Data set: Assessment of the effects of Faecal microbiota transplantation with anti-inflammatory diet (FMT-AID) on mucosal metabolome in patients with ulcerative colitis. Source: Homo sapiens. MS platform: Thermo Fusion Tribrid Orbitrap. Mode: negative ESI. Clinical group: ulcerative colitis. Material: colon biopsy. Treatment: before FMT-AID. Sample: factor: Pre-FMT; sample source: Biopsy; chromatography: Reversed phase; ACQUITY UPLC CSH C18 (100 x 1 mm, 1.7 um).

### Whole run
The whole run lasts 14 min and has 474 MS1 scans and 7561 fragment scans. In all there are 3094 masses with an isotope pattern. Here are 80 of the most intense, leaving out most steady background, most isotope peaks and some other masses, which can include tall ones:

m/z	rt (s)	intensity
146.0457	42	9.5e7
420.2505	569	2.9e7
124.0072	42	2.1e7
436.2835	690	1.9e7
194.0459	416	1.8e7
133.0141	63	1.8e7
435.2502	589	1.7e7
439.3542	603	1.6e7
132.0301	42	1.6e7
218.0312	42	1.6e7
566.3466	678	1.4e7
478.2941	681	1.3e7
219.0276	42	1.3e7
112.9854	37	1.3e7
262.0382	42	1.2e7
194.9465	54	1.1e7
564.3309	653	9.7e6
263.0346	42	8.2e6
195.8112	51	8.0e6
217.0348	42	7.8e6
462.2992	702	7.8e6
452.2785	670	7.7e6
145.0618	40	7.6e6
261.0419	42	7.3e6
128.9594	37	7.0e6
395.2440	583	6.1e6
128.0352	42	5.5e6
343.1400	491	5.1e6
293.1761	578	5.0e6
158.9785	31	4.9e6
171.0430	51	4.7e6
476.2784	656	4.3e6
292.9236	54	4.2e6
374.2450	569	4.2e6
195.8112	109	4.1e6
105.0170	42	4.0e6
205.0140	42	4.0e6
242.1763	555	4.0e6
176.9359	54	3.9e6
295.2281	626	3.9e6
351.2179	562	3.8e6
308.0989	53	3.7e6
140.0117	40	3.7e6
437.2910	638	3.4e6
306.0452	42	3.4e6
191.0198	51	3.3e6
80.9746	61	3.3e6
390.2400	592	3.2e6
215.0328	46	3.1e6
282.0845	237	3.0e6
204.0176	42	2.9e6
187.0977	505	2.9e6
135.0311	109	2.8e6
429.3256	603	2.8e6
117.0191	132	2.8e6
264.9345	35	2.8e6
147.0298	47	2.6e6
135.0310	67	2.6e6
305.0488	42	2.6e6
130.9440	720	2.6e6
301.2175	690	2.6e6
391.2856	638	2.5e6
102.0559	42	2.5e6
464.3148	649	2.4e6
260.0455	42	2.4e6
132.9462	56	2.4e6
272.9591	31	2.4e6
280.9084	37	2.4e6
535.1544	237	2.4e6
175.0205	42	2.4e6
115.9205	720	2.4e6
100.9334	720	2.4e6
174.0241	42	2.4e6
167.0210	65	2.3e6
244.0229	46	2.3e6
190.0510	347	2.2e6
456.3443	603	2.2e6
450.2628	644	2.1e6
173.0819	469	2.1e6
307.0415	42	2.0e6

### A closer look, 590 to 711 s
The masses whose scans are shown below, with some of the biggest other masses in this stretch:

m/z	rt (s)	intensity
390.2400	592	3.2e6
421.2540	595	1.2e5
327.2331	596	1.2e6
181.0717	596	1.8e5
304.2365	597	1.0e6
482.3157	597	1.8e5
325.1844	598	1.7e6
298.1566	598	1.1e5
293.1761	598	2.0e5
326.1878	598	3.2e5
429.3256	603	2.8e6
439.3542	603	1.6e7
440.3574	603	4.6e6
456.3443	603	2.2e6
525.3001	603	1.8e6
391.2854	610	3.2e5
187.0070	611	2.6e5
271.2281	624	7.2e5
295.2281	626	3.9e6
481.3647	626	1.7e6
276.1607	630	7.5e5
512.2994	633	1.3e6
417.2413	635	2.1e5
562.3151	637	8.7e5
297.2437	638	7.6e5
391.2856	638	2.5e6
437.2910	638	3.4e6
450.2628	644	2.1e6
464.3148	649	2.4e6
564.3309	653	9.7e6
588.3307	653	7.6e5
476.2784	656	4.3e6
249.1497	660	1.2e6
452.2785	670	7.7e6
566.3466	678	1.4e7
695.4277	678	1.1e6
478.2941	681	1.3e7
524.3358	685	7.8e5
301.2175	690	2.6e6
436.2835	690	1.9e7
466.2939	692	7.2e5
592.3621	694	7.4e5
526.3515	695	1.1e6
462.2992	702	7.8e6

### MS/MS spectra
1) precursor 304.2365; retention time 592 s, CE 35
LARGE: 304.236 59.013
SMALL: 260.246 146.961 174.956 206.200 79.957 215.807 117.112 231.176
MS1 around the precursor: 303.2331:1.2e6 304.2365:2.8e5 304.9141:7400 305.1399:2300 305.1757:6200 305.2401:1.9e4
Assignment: The ion is C20H31O2-. The selected precursor is its M+1 isotope peak.

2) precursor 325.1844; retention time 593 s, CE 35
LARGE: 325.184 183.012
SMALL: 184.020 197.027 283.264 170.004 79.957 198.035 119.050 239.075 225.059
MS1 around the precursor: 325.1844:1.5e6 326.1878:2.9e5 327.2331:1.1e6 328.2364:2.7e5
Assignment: [M-H]- of C18H30O3S; a weak lead is 4-dodecan-6-ylbenzenesulfonic acid, CCCCCCC(CCCCC)c1ccc(S(=O)(=O)O)cc1 or something close to it.
Peak assignments: m/z 183.012 C8H7O3S-; m/z 184.020 C8H8O3S-•; m/z 197.027 C9H9O3S-; m/z 325.184 precursor

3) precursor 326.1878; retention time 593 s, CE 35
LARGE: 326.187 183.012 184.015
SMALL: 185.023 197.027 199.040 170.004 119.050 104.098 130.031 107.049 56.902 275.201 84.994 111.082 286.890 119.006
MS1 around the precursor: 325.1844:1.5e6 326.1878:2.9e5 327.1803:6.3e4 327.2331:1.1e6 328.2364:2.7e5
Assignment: Ion C18H29O3S-, likely [M-H]- of C18H30O3S; structure open. The selected precursor is its M+1 isotope peak.

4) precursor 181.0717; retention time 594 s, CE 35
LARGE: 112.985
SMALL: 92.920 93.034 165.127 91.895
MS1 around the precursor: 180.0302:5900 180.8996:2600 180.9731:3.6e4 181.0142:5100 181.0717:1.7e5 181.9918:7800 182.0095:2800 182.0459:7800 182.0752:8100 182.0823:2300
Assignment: Best ion formula, uncertain: C6H13O6-. Some main peaks are unassigned, so the spectrum may be mixed.

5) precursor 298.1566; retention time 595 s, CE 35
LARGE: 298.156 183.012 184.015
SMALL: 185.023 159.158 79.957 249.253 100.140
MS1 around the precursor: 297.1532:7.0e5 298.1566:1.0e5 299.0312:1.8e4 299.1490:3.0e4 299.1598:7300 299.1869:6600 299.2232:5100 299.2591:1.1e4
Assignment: Ion C16H25O3S-, likely [M-H]- of C16H26O3S; structure open. The selected precursor is its M+1 isotope peak.

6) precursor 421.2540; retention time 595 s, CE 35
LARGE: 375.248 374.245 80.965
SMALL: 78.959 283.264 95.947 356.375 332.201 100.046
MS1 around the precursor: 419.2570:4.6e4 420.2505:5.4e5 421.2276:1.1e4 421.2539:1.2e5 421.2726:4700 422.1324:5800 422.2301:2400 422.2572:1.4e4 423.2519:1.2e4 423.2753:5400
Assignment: The ion is C22H34N3O5-. The selected precursor is its M+1 isotope peak.

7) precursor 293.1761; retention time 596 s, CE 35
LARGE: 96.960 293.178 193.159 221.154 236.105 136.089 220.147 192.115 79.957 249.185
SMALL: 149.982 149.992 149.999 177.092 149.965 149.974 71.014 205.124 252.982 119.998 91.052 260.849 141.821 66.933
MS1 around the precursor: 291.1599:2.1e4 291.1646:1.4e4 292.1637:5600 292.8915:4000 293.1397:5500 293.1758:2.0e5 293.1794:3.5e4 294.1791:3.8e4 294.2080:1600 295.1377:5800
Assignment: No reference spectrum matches. Formula: undetermined. Losses from the precursor: CO2 to 249.185.

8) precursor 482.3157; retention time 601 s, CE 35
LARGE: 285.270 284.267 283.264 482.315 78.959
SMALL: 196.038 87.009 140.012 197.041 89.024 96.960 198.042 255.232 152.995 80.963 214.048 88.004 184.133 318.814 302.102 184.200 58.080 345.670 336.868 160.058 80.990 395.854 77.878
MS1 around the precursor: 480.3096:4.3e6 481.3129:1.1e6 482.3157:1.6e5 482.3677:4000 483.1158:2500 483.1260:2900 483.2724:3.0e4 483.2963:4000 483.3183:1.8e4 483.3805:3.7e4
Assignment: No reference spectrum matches. Formula: undetermined.

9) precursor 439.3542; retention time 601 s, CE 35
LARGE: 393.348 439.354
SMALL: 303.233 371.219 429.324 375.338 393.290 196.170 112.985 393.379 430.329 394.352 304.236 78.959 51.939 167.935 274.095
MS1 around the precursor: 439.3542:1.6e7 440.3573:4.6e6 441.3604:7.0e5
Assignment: Best ion formula, uncertain: C25H47N2O4-.
Peak assignments: m/z 393.348 C24H45N2O2- loss of CH2O2; m/z 439.354 precursor

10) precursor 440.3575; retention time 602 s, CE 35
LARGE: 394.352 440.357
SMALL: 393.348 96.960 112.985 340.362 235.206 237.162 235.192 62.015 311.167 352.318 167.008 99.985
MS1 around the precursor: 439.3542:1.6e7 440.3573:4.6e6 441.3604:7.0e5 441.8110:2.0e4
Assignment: Best ion formula, uncertain: C25H47N2O4-. The selected precursor is its M+1 isotope peak.

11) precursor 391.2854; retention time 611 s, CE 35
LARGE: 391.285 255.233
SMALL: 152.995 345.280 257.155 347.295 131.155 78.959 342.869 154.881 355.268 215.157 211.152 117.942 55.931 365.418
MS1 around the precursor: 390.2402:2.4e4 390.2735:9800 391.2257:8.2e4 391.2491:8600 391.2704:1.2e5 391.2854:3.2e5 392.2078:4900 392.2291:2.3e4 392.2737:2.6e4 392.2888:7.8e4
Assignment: The ion is C24H39O4-. A better scan would help confirm this.
Peak assignments: m/z 255.233 C16H31O2-; m/z 391.285 precursor

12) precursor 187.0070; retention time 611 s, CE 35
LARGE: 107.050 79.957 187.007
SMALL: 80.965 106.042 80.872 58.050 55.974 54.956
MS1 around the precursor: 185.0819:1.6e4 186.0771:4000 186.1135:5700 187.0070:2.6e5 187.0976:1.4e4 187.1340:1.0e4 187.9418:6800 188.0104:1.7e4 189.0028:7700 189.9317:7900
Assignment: [M-H]- of C7H8O4S, probably p-Cresol sulfate, Cc1ccc(OS(=O)(=O)O)cc1.
Peak assignments: m/z 107.050 C7H7O- (*Oc1ccc(C)cc1); m/z 187.007 precursor
Structure candidates for C7H8O4S [M-H]-, most likely first: p-Cresol sulfate, Cc1ccc(OS(=O)(=O)O)cc1 0.74; o-cresol sulfate, Cc1ccccc1OS(=O)(=O)O 0.05; other 0.21

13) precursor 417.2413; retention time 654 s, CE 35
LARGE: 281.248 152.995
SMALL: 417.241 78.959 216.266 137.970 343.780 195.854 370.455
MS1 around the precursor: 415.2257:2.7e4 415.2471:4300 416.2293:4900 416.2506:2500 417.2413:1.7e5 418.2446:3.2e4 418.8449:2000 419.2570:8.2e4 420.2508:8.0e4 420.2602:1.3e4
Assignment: [M-H]- of C21H39O6P; a weak lead is CPA(18:1(9Z)/0:0), CCCCCCCCC=CCCCCCCCC(=O)OCC1COP(=O)(O)O1 or something close to it.
Peak assignments: m/z 152.995 C3H6O5P-; m/z 281.248 C18H33O2-; m/z 417.241 precursor

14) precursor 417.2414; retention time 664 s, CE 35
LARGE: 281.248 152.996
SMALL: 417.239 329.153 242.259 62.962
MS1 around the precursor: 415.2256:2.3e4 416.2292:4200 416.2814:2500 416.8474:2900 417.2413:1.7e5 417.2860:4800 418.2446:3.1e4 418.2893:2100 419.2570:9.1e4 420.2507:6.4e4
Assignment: [M-H]- of C21H39O6P; a weak lead is CPA(18:1(9Z)/0:0), CCCCCCCCC=CCCCCCCCC(=O)OCC1COP(=O)(O)O1 or something close to it.
Peak assignments: m/z 152.996 C3H6O5P-; m/z 281.248 C18H33O2-; m/z 417.239 precursor

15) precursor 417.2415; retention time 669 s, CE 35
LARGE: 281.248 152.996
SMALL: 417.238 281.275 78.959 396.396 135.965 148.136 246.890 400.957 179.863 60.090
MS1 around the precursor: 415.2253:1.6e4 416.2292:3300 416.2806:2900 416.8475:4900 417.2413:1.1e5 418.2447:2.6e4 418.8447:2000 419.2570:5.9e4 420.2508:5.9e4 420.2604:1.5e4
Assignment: [M-H]- of C21H39O6P; a weak lead is CPA(18:1(9Z)/0:0), CCCCCCCCC=CCCCCCCCC(=O)OCC1COP(=O)(O)O1 or something close to it.
Peak assignments: m/z 152.996 C3H6O5P-; m/z 281.248 C18H33O2-; m/z 417.238 precursor

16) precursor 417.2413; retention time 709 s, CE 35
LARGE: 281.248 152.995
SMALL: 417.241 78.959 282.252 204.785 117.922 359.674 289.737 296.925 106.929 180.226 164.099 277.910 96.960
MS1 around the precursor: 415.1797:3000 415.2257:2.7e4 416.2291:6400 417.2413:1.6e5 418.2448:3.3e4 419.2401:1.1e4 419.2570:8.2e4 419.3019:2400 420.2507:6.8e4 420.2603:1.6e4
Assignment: [M-H]- of C21H39O6P; a weak lead is CPA(18:1(9Z)/0:0), CCCCCCCCC=CCCCCCCCC(=O)OCC1COP(=O)(O)O1 or something close to it. Likely class: Glycerophospholipids.
Peak assignments: m/z 152.995 C3H6O5P-; m/z 281.248 C18H33O2-; m/z 417.241 precursor

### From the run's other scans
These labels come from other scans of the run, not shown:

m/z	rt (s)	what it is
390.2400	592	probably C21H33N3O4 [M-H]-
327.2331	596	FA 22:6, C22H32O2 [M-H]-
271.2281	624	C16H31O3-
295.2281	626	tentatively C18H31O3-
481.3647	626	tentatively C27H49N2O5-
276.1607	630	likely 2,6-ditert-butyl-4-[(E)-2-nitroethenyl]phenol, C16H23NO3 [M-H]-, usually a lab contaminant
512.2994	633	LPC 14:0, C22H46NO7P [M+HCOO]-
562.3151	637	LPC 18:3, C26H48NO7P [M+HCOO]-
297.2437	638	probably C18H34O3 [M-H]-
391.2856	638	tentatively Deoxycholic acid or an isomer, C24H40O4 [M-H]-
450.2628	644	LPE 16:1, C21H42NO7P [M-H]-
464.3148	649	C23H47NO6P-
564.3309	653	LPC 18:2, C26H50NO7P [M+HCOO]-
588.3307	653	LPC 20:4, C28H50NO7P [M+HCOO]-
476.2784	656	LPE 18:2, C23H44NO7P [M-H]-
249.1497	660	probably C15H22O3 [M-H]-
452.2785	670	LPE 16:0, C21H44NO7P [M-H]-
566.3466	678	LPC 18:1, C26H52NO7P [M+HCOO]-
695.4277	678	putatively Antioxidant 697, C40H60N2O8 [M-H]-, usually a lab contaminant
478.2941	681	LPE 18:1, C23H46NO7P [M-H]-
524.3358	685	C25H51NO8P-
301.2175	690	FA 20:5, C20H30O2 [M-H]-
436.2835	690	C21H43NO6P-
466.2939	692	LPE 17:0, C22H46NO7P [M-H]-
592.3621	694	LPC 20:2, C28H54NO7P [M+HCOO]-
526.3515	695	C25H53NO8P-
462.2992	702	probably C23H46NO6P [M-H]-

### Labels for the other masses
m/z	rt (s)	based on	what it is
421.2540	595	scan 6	perhaps an isotope peak of C22H34N3O5-
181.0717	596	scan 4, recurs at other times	tentatively C6H13O6- (the spectrum may be mixed) (perhaps background, or a peak's tail)
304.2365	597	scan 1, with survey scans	probably an isotope peak of 303.2331
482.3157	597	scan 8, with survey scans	probably an isotope peak of 480.3096
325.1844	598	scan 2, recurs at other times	tentatively 4-dodecan-6-ylbenzenesulfonic acid or an isomer, C18H30O3S [M-H]-, usually a lab contaminant (perhaps background, or a peak's tail)
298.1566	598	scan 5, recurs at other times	perhaps an isotope peak of C16H25O3S- (perhaps background, or a peak's tail)
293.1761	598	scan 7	no label
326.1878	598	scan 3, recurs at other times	perhaps an isotope peak of C18H29O3S- (perhaps background, or a peak's tail)
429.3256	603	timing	probably [M+Cl]- of the molecule that gives 439.3542 (tentatively C24H46N2O2)
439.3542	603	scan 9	tentatively C25H47N2O4-, which with 429.3256 and 456.3443 fits [M+HCOO]- of C24H46N2O2
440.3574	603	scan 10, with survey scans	probably an isotope peak of 439.3542
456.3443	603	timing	probably [M+NO3]- of the molecule that gives 439.3542 (tentatively C24H46N2O2)
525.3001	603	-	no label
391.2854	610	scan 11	probably C24H39O4-
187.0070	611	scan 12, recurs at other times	likely p-Cresol sulfate, C7H8O4S [M-H]- (perhaps background, or a peak's tail)
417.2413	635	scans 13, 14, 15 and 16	tentatively CPA(18:1(9Z)/0:0) or an isomer, C21H39O6P [M-H]-
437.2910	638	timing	probably [M+HCOO]- of the molecule that gives 391.2856 (tentatively Deoxycholic acid or an isomer)

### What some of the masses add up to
- At 603 s, 3 masses probably come from one molecule, C24H46N2O2: 439.3542 [M+HCOO]-, 429.3256 [M+Cl]- and 456.3443 [M+NO3]-.
- At 638 s, 2 masses probably come from one molecule, tentatively Deoxycholic acid or an isomer (C24H40O4): 391.2856 [M-H]- and 437.2910 [M+HCOO]-.